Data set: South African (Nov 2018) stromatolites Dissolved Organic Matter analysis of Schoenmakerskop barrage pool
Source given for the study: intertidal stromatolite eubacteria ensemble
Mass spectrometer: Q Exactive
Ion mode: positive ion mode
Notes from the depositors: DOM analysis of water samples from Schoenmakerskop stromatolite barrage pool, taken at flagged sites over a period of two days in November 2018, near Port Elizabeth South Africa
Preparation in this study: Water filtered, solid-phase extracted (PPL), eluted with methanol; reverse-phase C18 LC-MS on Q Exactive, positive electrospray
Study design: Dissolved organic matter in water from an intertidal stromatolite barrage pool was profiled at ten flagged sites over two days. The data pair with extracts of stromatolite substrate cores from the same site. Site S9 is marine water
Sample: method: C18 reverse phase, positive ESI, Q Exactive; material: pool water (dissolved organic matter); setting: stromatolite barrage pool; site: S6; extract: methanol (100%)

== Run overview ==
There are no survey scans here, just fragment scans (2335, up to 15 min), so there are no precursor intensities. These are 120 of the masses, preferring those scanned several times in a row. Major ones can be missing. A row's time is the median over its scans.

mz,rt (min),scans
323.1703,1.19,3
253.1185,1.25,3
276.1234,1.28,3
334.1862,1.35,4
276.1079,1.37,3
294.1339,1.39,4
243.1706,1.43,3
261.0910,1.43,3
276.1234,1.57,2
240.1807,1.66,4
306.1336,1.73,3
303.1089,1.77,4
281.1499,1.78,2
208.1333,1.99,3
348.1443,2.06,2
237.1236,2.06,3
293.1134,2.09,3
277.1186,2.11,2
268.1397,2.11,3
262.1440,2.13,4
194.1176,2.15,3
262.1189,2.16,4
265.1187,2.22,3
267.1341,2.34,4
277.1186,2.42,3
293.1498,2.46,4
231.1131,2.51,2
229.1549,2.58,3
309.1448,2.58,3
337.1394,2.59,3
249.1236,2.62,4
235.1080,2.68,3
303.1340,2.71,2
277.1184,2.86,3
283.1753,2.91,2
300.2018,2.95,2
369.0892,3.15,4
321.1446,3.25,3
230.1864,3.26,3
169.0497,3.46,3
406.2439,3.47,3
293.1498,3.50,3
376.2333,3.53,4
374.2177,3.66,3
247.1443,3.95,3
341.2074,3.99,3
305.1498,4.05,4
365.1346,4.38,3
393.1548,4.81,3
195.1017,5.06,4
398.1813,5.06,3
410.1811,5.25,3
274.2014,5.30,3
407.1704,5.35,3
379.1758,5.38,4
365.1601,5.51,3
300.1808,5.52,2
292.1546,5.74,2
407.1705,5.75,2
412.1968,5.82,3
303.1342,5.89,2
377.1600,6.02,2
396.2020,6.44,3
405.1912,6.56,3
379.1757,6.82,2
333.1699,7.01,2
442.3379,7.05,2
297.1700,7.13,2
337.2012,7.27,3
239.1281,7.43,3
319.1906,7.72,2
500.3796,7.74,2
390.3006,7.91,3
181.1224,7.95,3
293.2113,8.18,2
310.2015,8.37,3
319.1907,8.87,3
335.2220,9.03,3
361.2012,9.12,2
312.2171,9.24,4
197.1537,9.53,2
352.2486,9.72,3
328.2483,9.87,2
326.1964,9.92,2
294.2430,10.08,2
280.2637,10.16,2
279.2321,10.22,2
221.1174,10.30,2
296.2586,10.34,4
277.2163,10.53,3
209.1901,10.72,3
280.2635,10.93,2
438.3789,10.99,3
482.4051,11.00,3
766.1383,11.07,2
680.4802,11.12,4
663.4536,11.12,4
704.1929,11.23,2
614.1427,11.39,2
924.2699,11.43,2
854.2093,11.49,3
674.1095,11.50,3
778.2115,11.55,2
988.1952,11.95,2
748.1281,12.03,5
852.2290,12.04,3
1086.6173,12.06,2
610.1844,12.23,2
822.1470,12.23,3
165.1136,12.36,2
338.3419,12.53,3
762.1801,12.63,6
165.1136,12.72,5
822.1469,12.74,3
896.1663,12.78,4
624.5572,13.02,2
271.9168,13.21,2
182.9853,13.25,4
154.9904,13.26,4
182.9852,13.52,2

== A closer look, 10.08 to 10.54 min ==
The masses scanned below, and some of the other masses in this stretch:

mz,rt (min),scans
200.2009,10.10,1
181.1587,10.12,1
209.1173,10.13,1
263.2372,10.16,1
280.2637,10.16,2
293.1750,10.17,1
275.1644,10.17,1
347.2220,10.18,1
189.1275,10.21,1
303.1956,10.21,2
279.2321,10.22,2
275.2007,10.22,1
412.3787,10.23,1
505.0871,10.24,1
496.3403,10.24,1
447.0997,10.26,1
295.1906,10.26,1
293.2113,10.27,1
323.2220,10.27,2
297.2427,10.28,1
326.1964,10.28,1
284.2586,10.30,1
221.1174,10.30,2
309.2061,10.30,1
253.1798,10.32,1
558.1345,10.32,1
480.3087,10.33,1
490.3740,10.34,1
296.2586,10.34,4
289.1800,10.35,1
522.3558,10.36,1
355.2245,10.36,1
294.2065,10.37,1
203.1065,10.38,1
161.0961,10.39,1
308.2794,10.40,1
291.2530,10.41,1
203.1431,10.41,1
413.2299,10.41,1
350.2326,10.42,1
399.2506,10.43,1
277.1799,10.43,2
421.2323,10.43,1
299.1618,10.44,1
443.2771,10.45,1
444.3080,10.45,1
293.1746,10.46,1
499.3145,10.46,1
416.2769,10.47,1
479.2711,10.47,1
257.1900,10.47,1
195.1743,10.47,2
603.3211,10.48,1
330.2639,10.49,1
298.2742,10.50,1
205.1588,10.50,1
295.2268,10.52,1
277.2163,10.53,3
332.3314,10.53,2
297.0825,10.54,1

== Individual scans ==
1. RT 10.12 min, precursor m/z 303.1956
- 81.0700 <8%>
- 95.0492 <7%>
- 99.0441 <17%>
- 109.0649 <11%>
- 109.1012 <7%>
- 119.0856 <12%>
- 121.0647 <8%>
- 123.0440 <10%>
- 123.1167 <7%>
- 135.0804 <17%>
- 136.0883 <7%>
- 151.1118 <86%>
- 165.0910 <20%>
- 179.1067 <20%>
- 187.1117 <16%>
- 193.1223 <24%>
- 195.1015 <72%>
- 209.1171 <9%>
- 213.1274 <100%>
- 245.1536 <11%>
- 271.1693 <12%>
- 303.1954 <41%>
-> Composition C19H27O3+; not identified further. Confidence 0.99.
Peak formulas, by exact mass:
  81.0700 C6H9+
  95.0492 C6H7O+
  99.0441 C5H7O2+
  109.0649 C7H9O+
  109.1012 C8H13+
  119.0856 C9H11+
  121.0647 C8H9O+
  123.0440 C7H7O2+
  123.1167 C9H15+
  135.0804 C9H11O+
  151.1118 C10H15O+
  165.0910 C10H13O2+
  179.1067 C11H15O2+
  187.1117 C13H15O+
  193.1223 C12H17O2+
  195.1015 C11H15O3+
  209.1171 C12H17O3+
  213.1274 C15H17O+
  245.1536 C16H21O2+
  271.1693 C18H23O2+
  303.1954 precursor

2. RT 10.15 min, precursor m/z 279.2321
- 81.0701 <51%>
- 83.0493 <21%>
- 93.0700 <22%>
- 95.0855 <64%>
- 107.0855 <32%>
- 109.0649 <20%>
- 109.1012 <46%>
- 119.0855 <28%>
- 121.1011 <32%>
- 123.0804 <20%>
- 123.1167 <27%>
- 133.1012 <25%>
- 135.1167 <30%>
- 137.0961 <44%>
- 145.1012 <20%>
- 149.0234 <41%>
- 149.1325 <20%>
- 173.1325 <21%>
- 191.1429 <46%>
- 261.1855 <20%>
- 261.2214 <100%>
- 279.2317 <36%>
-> Composition C18H31O2+; not identified further. Confidence 0.99.
Peak formulas, by exact mass:
  81.0701 C6H9+
  83.0493 C5H7O+
  93.0700 C7H9+
  95.0855 C7H11+
  107.0855 C8H11+
  109.0649 C7H9O+
  109.1012 C8H13+
  119.0855 C9H11+
  123.1167 C9H15+
  135.1167 C10H15+
  137.0961 C9H13O+
  145.1012 C11H13+
  149.1325 C11H17+
  191.1429 C13H19O+
  261.2214 C18H29O+
  279.2317 precursor

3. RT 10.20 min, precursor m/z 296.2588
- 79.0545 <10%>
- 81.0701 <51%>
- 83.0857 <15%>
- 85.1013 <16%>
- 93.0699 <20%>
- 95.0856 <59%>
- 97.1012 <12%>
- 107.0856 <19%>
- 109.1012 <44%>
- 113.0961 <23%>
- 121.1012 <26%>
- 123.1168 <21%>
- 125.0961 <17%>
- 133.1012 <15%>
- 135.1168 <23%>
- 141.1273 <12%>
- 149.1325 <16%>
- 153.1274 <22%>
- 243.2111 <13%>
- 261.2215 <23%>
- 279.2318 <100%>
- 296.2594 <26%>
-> Composition C18H34NO2+; not identified further. Confidence 1.00.
Peak formulas, by exact mass:
  79.0545 C6H7+
  81.0701 C6H9+
  83.0857 C6H11+
  85.1013 C6H13+
  93.0699 C7H9+
  95.0856 C7H11+
  97.1012 C7H13+
  107.0856 C8H11+
  109.1012 C8H13+
  113.0961 C7H13O+
  123.1168 C9H15+
  125.0961 C8H13O+
  135.1168 C10H15+
  141.1273 C9H17O+
  149.1325 C11H17+
  153.1274 C10H17O+
  243.2111 C18H27+
  261.2215 C18H29O+
  279.2318 C18H31O2+
  296.2594 precursor

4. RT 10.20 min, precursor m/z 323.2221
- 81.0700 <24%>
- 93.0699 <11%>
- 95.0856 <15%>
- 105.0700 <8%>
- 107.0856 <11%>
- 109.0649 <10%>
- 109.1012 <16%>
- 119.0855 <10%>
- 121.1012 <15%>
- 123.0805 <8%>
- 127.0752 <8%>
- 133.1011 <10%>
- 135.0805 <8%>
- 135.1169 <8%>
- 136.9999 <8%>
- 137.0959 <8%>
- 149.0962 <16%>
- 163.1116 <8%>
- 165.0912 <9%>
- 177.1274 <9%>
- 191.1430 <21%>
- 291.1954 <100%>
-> Composition C19H31O4+; not identified further. Confidence 1.00.
Peak formulas, by exact mass:
  81.0700 C6H9+
  93.0699 C7H9+
  95.0856 C7H11+
  105.0700 C8H9+
  107.0856 C8H11+
  109.0649 C7H9O+
  109.1012 C8H13+
  119.0855 C9H11+
  127.0752 C7H11O2+
  135.0805 C9H11O+
  135.1169 C10H15+
  137.0959 C9H13O+
  149.0962 C10H13O+
  163.1116 C11H15O+
  165.0912 C10H13O2+
  177.1274 C12H17O+
  191.1430 C13H19O+
  291.1954 C18H27O3+

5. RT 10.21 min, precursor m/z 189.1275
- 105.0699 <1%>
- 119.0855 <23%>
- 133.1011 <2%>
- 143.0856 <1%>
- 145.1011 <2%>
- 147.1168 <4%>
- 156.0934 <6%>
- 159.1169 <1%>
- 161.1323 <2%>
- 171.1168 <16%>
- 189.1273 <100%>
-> Composition C13H17O+; not identified further. Confidence 1.00.
Peak formulas, by exact mass:
  105.0699 C8H9+
  119.0855 C9H11+
  143.0856 C11H11+
  145.1011 C11H13+
  147.1168 C11H15+
  156.0934 C12H12+•
  159.1169 C12H15+
  161.1323 C12H17+
  171.1168 C13H15+
  189.1273 precursor

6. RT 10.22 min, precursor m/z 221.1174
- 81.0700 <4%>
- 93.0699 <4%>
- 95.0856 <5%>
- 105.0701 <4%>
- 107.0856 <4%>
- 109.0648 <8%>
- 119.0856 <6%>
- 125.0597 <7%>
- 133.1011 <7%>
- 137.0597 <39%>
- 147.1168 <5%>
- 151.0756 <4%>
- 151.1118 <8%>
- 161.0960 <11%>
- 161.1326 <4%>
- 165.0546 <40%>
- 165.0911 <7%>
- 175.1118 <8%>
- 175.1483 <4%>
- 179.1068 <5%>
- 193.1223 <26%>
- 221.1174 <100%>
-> Composition C13H17O3+; not identified further. Confidence 1.00.
Peak formulas, by exact mass:
  81.0700 C6H9+
  93.0699 C7H9+
  95.0856 C7H11+
  105.0701 C8H9+
  107.0856 C8H11+
  109.0648 C7H9O+
  119.0856 C9H11+
  125.0597 C7H9O2+
  137.0597 C8H9O2+
  147.1168 C11H15+
  151.0756 C9H11O2+
  151.1118 C10H15O+
  161.0960 C11H13O+
  165.0546 C9H9O3+
  165.0911 C10H13O2+
  175.1118 C12H15O+
  179.1068 C11H15O2+
  193.1223 C12H17O2+
  221.1174 precursor

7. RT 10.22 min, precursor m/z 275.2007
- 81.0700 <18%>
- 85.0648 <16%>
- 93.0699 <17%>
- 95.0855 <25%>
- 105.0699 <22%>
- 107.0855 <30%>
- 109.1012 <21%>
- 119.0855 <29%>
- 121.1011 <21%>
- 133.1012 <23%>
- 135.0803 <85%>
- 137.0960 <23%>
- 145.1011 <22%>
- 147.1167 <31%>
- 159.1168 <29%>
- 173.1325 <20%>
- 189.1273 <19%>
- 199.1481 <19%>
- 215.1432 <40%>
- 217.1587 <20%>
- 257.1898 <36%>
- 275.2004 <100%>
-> Composition C18H27O2+; not identified further. Confidence 1.00.
Peak formulas, by exact mass:
  81.0700 C6H9+
  85.0648 C5H9O+
  93.0699 C7H9+
  95.0855 C7H11+
  105.0699 C8H9+
  107.0855 C8H11+
  109.1012 C8H13+
  119.0855 C9H11+
  135.0803 C9H11O+
  137.0960 C9H13O+
  145.1011 C11H13+
  147.1167 C11H15+
  159.1168 C12H15+
  173.1325 C13H17+
  189.1273 C13H17O+
  199.1481 C15H19+
  215.1432 C15H19O+
  217.1587 C15H21O+
  257.1898 C18H25O+
  275.2004 precursor

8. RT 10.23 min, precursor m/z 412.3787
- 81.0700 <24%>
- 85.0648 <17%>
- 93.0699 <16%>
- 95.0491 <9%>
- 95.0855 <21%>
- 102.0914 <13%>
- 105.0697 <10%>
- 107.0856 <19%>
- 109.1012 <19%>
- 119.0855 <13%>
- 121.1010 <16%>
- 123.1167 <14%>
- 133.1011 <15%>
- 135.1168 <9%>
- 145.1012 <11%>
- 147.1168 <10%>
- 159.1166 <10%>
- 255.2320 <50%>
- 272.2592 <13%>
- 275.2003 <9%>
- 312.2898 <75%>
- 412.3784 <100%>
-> Ion formula probably C25H50NO3+. Confidence 0.81.
Peak formulas, by exact mass:
  81.0700 C6H9+
  85.0648 C5H9O+
  93.0699 C7H9+
  95.0491 C6H7O+
  95.0855 C7H11+
  102.0914 C5H12NO+
  105.0697 C8H9+
  107.0856 C8H11+
  109.1012 C8H13+
  119.0855 C9H11+
  123.1167 C9H15+
  135.1168 C10H15+
  145.1012 C11H13+
  147.1168 C11H15+
  159.1166 C12H15+
  255.2320 C16H31O2+
  272.2592 C16H34NO2+
  312.2898 C19H38NO2+
  412.3784 precursor

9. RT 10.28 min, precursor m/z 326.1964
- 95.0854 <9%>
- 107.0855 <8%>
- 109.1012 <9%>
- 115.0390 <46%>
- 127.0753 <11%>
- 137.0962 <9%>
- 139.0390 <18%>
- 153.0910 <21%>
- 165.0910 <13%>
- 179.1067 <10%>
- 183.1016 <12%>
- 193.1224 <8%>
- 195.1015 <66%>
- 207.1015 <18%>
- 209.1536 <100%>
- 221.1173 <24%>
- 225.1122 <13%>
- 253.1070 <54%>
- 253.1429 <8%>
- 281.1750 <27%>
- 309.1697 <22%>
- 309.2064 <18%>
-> Ion formula probably C17H28NO5+. Confidence 0.88.
Peak formulas, by exact mass:
  95.0854 C7H11+
  107.0855 C8H11+
  109.1012 C8H13+
  115.0390 C5H7O3+
  127.0753 C7H11O2+
  137.0962 C9H13O+
  139.0390 C7H7O3+
  153.0910 C9H13O2+
  165.0910 C10H13O2+
  179.1067 C11H15O2+
  183.1016 C10H15O3+
  193.1224 C12H17O2+
  195.1015 C11H15O3+
  207.1015 C12H15O3+
  209.1536 C13H21O2+
  221.1173 C13H17O3+
  225.1122 C12H17O4+
  253.1070 C13H17O5+
  253.1429 C14H21O4+
  281.1750 C16H25O4+
  309.1697 C17H25O5+

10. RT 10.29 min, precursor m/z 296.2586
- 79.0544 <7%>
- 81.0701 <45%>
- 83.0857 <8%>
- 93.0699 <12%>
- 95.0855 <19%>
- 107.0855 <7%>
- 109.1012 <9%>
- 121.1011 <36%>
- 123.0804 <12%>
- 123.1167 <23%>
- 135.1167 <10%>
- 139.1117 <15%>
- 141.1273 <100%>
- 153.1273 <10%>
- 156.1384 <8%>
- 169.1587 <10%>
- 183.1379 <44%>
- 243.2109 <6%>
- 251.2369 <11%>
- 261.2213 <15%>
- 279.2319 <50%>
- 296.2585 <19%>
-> Composition C18H34NO2+; not identified further. Confidence 1.00.
Peak formulas, by exact mass:
  79.0544 C6H7+
  81.0701 C6H9+
  83.0857 C6H11+
  93.0699 C7H9+
  95.0855 C7H11+
  107.0855 C8H11+
  109.1012 C8H13+
  123.1167 C9H15+
  135.1167 C10H15+
  139.1117 C9H15O+
  141.1273 C9H17O+
  153.1273 C10H17O+
  156.1384 C9H18NO+
  169.1587 C11H21O+
  183.1379 C11H19O2+
  243.2109 C18H27+
  251.2369 C17H31O+
  261.2213 C18H29O+
  279.2319 C18H31O2+
  296.2585 precursor

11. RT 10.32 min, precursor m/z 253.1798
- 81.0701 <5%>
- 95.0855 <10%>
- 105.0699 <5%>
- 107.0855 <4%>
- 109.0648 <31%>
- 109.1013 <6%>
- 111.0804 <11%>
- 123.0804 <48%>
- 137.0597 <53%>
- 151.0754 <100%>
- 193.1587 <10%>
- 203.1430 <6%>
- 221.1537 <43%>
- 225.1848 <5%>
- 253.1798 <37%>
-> Composition C15H25O3+; not identified further. Confidence 1.00.
Peak formulas, by exact mass:
  81.0701 C6H9+
  95.0855 C7H11+
  105.0699 C8H9+
  107.0855 C8H11+
  109.0648 C7H9O+
  109.1013 C8H13+
  111.0804 C7H11O+
  137.0597 C8H9O2+
  151.0754 C9H11O2+
  193.1587 C13H21O+
  203.1430 C14H19O+
  221.1537 C14H21O2+
  225.1848 C14H25O2+
  253.1798 precursor

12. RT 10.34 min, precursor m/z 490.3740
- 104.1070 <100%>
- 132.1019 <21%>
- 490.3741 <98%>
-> Composition C26H52NO7+; not identified further. Confidence 0.99.
Peak formulas, by exact mass:
  104.1070 C5H14NO+
  132.1019 C6H14NO2+
  490.3741 precursor

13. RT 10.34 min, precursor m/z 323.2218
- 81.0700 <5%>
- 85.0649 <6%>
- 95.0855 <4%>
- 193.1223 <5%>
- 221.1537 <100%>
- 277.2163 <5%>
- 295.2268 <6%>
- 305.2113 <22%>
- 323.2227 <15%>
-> Composition C19H31O4+; not identified further. Confidence 1.00.
Peak formulas, by exact mass:
  81.0700 C6H9+
  85.0649 C5H9O+
  95.0855 C7H11+
  193.1223 C12H17O2+
  221.1537 C14H21O2+
  277.2163 C18H29O2+
  295.2268 C18H31O3+
  305.2113 C19H29O3+
  323.2227 precursor

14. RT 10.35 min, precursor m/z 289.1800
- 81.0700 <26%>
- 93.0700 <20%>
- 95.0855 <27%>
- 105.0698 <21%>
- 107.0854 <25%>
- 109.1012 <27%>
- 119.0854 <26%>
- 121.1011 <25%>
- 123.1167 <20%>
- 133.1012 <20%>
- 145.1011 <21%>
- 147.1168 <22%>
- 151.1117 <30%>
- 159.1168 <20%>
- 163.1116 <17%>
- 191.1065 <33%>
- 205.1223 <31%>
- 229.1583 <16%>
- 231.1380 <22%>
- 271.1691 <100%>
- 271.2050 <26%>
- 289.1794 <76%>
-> Composition C18H25O3+; not identified further. Confidence 0.99.
Peak formulas, by exact mass:
  81.0700 C6H9+
  93.0700 C7H9+
  95.0855 C7H11+
  105.0698 C8H9+
  107.0854 C8H11+
  109.1012 C8H13+
  119.0854 C9H11+
  123.1167 C9H15+
  145.1011 C11H13+
  147.1168 C11H15+
  151.1117 C10H15O+
  159.1168 C12H15+
  163.1116 C11H15O+
  191.1065 C12H15O2+
  205.1223 C13H17O2+
  229.1583 C16H21O+
  231.1380 C15H19O2+
  271.1691 C18H23O2+
  289.1794 precursor

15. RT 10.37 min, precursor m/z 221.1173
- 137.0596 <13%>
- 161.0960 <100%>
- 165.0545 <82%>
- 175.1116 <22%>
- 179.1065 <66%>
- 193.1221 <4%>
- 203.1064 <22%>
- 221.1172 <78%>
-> Composition C13H17O3+; not identified further. Confidence 1.00.
Peak formulas, by exact mass:
  137.0596 C8H9O2+
  161.0960 C11H13O+
  165.0545 C9H9O3+
  175.1116 C12H15O+
  179.1065 C11H15O2+
  193.1221 C12H17O2+
  203.1064 C13H15O2+
  221.1172 precursor

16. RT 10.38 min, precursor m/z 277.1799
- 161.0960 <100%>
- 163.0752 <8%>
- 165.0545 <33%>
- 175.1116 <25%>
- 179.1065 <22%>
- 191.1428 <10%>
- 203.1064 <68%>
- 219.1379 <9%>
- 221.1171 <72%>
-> Composition C17H25O3+; not identified further. Confidence 1.00.
Structure candidates for C17H24O3 [M+H]+, most likely first:
  10% CC(C)(C)C1=CC(=CC(=O)CO)C=C(C(C)(C)C)C1=O
  90% not listed
Peak formulas, by exact mass:
  161.0960 C11H13O+
  163.0752 C10H11O2+
  165.0545 C9H9O3+
  175.1116 C12H15O+
  179.1065 C11H15O2+
  191.1428 C13H19O+
  203.1064 C13H15O2+
  219.1379 C14H19O2+
  221.1171 C13H17O3+

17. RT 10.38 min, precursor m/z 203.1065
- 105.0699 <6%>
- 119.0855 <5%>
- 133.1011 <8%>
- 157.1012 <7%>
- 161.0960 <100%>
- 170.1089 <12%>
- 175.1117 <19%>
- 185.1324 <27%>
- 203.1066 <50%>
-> Composition C13H15O2+; not identified further. Confidence 1.00.
Peak formulas, by exact mass:
  105.0699 C8H9+
  119.0855 C9H11+
  157.1012 C12H13+
  161.0960 C11H13O+
  175.1117 C12H15O+
  203.1066 precursor

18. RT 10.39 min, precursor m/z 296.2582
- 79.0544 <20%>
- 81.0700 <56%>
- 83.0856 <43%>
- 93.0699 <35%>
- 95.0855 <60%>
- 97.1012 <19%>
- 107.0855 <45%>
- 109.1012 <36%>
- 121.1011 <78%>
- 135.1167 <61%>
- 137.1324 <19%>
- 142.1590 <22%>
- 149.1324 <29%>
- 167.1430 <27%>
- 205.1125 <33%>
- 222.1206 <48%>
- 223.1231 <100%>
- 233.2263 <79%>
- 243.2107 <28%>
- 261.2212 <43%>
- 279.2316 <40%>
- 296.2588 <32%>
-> Composition C18H34NO2+; not identified further. Confidence 0.96.
Peak formulas, by exact mass:
  79.0544 C6H7+
  81.0700 C6H9+
  83.0856 C6H11+
  93.0699 C7H9+
  95.0855 C7H11+
  97.1012 C7H13+
  107.0855 C8H11+
  109.1012 C8H13+
  135.1167 C10H15+
  137.1324 C10H17+
  142.1590 C9H20N+
  149.1324 C11H17+
  167.1430 C11H19O+
  233.2263 C17H29+
  243.2107 C18H27+
  261.2212 C18H29O+
  279.2316 C18H31O2+
  296.2588 precursor

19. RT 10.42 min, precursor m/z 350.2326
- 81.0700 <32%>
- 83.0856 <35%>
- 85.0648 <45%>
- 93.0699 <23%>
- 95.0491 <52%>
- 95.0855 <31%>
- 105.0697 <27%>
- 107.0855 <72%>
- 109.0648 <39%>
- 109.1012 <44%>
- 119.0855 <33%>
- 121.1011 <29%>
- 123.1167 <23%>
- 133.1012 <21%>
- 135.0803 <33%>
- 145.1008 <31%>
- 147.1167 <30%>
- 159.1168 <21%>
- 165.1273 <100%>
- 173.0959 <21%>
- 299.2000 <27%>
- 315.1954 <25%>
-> Likely formula C20H28O4 ([M+NH4]+, ion C20H32NO4+). Confidence 0.99.
Peak formulas, by exact mass:
  81.0700 C6H9+
  83.0856 C6H11+
  85.0648 C5H9O+
  93.0699 C7H9+
  95.0491 C6H7O+
  95.0855 C7H11+
  105.0697 C8H9+
  107.0855 C8H11+
  109.0648 C7H9O+
  109.1012 C8H13+
  119.0855 C9H11+
  123.1167 C9H15+
  135.0803 C9H11O+
  145.1008 C11H13+
  147.1167 C11H15+
  159.1168 C12H15+
  165.1273 C11H17O+
  173.0959 C12H13O+
  315.1954 C20H27O3+

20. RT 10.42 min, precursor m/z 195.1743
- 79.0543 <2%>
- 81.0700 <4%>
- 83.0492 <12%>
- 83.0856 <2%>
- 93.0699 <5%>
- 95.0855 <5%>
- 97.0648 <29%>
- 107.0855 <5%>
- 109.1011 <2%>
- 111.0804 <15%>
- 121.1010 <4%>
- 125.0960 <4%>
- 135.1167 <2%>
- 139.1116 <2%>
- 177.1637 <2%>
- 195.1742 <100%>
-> Composition C13H23O+; not identified further. Confidence 1.00.
Peak formulas, by exact mass:
  79.0543 C6H7+
  81.0700 C6H9+
  83.0492 C5H7O+
  83.0856 C6H11+
  93.0699 C7H9+
  95.0855 C7H11+
  97.0648 C6H9O+
  107.0855 C8H11+
  109.1011 C8H13+
  111.0804 C7H11O+
  125.0960 C8H13O+
  135.1167 C10H15+
  139.1116 C9H15O+
  177.1637 C13H21+
  195.1742 precursor

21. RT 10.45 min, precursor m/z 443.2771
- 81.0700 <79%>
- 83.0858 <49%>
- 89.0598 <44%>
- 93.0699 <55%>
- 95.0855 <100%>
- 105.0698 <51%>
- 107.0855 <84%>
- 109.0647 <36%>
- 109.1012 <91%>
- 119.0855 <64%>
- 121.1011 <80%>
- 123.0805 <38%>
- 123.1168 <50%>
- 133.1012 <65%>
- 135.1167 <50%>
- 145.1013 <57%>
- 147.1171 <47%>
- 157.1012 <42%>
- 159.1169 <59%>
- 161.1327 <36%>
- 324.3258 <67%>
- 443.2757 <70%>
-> Formula C25H40O5 ([M+Na]+), rings plus double bonds: 6. No structure assigned.
Peak formulas, by exact mass:
  81.0700 C6H9+
  83.0858 C6H11+
  93.0699 C7H9+
  95.0855 C7H11+
  105.0698 C8H9+
  107.0855 C8H11+
  109.0647 C7H9O+
  109.1012 C8H13+
  119.0855 C9H11+
  123.1168 C9H15+
  135.1167 C10H15+
  145.1013 C11H13+
  147.1171 C11H15+
  157.1012 C12H13+
  159.1169 C12H15+
  161.1327 C12H17+
  443.2757 precursor

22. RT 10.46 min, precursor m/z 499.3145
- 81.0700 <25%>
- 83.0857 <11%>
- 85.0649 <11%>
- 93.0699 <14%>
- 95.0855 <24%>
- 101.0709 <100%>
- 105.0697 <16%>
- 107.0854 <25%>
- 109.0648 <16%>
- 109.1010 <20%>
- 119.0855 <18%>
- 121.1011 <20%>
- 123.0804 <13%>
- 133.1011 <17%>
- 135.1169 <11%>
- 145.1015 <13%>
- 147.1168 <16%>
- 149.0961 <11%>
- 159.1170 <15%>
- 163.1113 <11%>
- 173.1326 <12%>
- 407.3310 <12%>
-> Ranked ion formulas (unconfirmed): C22H48N2O8P+, score 0.54. The first would be C22H47N2O8P as [M+H]+. Assuming C22H48N2O8P+: assigned product ions: 173.1326 C13H17+, 163.1113 C11H15O+, 159.1170 C12H15+, 149.0961 C10H13O+, 147.1168 C11H15+, 145.1015 C11H13+, 135.1169 C10H15+, 119.0855 C9H11+, 109.1010 C8H13+, 109.0648 C7H9O+, 107.0854 C8H11+, 105.0697 C8H9+, 101.0709 C4H9N2O+, 95.0855 C7H11+, 93.0699 C7H9+, 85.0649 C5H9O+, 83.0857 C6H11+, 81.0700 C6H9+. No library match.

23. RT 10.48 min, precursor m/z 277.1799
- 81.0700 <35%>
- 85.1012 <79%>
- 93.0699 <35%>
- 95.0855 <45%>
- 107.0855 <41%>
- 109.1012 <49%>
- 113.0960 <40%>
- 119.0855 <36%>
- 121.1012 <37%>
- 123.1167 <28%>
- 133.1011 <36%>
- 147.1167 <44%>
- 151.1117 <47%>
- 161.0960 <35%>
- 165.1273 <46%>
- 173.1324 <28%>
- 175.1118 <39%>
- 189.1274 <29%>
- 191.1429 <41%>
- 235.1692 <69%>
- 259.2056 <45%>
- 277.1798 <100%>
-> Composition C17H25O3+; not identified further. Confidence 0.99.
Structure candidates for C17H24O3 [M+H]+, most likely first:
  7% (2-methoxy-4-prop-1-enylphenyl) heptanoate, CC=Cc1ccc(OC(=O)CCCCCC)c(OC)c1
  4% 1-(4-hydroxy-3-methoxyphenyl)dec-2-en-4-one, CCCCCCC(=O)C=CCc1ccc(O)c(OC)c1
  89% not listed
Peak formulas, by exact mass:
  81.0700 C6H9+
  85.1012 C6H13+
  93.0699 C7H9+
  95.0855 C7H11+
  107.0855 C8H11+
  109.1012 C8H13+
  113.0960 C7H13O+
  119.0855 C9H11+
  123.1167 C9H15+
  147.1167 C11H15+
  151.1117 C10H15O+
  161.0960 C11H13O+
  165.1273 C11H17O+
  173.1324 C13H17+
  175.1118 C12H15O+
  189.1274 C13H17O+
  191.1429 C13H19O+
  235.1692 C15H23O2+
  277.1798 precursor

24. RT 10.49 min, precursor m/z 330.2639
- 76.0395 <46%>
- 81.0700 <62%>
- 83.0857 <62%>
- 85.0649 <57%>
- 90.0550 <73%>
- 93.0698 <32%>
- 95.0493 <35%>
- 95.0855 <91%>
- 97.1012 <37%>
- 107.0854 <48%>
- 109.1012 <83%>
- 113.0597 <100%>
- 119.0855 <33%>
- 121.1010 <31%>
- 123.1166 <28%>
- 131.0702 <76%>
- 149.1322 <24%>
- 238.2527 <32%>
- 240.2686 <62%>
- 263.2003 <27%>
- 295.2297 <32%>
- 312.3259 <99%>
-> Composition C18H36NO4+; not identified further. Confidence 1.00.
Peak formulas, by exact mass:
  76.0395 C2H6NO2+
  81.0700 C6H9+
  83.0857 C6H11+
  85.0649 C5H9O+
  90.0550 C3H8NO2+
  93.0698 C7H9+
  95.0493 C6H7O+
  95.0855 C7H11+
  97.1012 C7H13+
  107.0854 C8H11+
  109.1012 C8H13+
  113.0597 C6H9O2+
  119.0855 C9H11+
  123.1166 C9H15+
  131.0702 C6H11O3+
  149.1322 C11H17+
  238.2527 C16H32N+
  240.2686 C16H34N+
  263.2003 C17H27O2+

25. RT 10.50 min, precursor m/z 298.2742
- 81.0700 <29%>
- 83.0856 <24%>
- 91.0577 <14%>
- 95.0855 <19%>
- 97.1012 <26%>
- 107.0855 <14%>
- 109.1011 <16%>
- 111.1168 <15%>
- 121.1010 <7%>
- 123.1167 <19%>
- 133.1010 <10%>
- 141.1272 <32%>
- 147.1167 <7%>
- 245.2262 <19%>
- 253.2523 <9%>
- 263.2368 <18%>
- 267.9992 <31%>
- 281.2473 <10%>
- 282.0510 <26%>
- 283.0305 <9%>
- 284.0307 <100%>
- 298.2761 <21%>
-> Ion formula probably C18H36NO2+. Confidence 0.89.
Peak formulas, by exact mass:
  81.0700 C6H9+
  83.0856 C6H11+
  95.0855 C7H11+
  97.1012 C7H13+
  107.0855 C8H11+
  109.1011 C8H13+
  111.1168 C8H15+
  123.1167 C9H15+
  141.1272 C9H17O+
  147.1167 C11H15+
  245.2262 C18H29+
  253.2523 C17H33O+
  263.2368 C18H31O+
  281.2473 C18H33O2+
  298.2761 precursor

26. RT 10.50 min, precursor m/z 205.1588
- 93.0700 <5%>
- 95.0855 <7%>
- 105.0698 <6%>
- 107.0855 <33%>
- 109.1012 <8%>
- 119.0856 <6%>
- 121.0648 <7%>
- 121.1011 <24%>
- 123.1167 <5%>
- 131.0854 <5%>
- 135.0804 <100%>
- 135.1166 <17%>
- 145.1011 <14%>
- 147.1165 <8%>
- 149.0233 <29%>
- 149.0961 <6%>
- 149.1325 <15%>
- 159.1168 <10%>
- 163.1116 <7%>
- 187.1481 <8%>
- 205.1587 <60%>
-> Composition C14H21O+; not identified further. Confidence 1.00.
Peak formulas, by exact mass:
  93.0700 C7H9+
  95.0855 C7H11+
  105.0698 C8H9+
  107.0855 C8H11+
  109.1012 C8H13+
  119.0856 C9H11+
  121.0648 C8H9O+
  123.1167 C9H15+
  131.0854 C10H11+
  135.0804 C9H11O+
  135.1166 C10H15+
  145.1011 C11H13+
  147.1165 C11H15+
  149.0961 C10H13O+
  149.1325 C11H17+
  159.1168 C12H15+
  163.1116 C11H15O+
  187.1481 C14H19+
  205.1587 precursor

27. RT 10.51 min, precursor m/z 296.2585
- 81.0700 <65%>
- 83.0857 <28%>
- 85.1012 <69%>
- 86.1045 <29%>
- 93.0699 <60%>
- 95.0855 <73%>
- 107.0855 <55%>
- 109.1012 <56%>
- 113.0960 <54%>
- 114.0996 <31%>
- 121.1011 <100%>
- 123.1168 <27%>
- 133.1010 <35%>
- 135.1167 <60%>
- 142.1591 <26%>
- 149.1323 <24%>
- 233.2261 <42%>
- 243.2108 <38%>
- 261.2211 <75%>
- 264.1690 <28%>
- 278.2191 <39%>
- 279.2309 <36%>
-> Composition C18H34NO2+; not identified further. Confidence 0.99.
Peak formulas, by exact mass:
  81.0700 C6H9+
  83.0857 C6H11+
  85.1012 C6H13+
  93.0699 C7H9+
  95.0855 C7H11+
  107.0855 C8H11+
  109.1012 C8H13+
  113.0960 C7H13O+
  123.1168 C9H15+
  135.1167 C10H15+
  142.1591 C9H20N+
  149.1323 C11H17+
  233.2261 C17H29+
  243.2108 C18H27+
  261.2211 C18H29O+
  279.2309 C18H31O2+

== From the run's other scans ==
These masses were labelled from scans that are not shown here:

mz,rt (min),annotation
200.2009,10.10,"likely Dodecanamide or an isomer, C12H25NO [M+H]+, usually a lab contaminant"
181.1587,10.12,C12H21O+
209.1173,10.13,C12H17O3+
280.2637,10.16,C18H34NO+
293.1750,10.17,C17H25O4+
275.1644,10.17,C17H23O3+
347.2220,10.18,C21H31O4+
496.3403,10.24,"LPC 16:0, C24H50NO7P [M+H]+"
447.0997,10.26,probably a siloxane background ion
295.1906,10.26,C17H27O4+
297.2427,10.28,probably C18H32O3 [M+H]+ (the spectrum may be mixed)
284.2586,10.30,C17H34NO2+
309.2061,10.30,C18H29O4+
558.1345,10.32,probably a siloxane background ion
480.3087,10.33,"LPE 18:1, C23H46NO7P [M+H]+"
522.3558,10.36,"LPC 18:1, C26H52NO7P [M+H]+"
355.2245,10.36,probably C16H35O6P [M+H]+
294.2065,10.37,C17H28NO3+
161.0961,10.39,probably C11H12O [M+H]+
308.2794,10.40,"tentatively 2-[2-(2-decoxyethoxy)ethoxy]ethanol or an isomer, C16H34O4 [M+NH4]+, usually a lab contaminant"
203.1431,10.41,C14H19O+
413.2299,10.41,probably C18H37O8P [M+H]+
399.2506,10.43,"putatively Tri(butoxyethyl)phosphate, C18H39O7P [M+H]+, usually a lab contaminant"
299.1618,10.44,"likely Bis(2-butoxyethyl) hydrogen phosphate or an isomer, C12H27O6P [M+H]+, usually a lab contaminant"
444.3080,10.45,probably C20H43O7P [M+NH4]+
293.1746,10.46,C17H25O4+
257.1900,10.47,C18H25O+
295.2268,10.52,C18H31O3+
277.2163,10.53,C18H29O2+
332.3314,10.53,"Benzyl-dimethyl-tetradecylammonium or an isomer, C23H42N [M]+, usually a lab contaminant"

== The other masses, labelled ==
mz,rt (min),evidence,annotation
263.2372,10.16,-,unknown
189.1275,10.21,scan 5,C13H17O+
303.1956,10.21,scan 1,C19H27O3+
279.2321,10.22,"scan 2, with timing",probably [M+H-H2O]+ of the molecule that gives 297.2427 (C18H32O3)
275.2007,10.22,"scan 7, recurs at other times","C18H27O2+ (perhaps background, or a peak's tail)"
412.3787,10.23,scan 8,tentatively C25H50NO3+
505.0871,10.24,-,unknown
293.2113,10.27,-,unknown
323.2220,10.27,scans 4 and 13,C19H31O4+
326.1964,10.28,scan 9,tentatively C17H28NO5+
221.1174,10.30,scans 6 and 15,C13H17O3+
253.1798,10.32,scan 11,C15H25O3+
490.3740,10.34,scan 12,C26H52NO7+
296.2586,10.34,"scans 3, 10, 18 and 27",C18H34NO2+
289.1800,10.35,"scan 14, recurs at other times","C18H25O3+ (perhaps background, or a peak's tail)"
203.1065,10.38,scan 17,C13H15O2+
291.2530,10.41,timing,"probably [M+H]+ of the molecule that gives 308.2794 (tentatively 2-[2-(2-decoxyethoxy)ethoxy]ethanol or an isomer), usually a lab contaminant"
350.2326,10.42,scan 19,probably C20H28O4 [M+NH4]+
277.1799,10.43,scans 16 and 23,C17H25O3+
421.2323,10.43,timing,"probably [M+Na]+ of the molecule that gives 399.2506 (putatively Tri(butoxyethyl)phosphate), usually a lab contaminant"
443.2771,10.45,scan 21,probably C25H40O5 [M+Na]+
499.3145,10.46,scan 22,unknown
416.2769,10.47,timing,"probably [M+NH4]+ of the molecule that gives 399.2506 (putatively Tri(butoxyethyl)phosphate), usually a lab contaminant"
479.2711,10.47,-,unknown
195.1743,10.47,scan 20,C13H23O+
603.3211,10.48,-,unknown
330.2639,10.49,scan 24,C18H36NO4+
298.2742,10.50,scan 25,tentatively C18H36NO2+
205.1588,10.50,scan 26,C14H21O+
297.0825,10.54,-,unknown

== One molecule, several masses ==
- At 10.28 min, 2 masses probably come from one molecule, C18H32O3: 297.2427 [M+H]+ and 279.2321 [M+H-H2O]+.
- At 10.40 min, 2 masses probably come from one molecule, tentatively 2-[2-(2-decoxyethoxy)ethoxy]ethanol or an isomer (C16H34O4), usually a lab contaminant: 308.2794 [M+NH4]+ and 291.2530 [M+H]+.
- At 10.43 min, 3 masses probably come from one molecule, putatively Tri(butoxyethyl)phosphate (C18H39O7P), usually a lab contaminant: 399.2506 [M+H]+, 421.2323 [M+Na]+ and 416.2769 [M+NH4]+.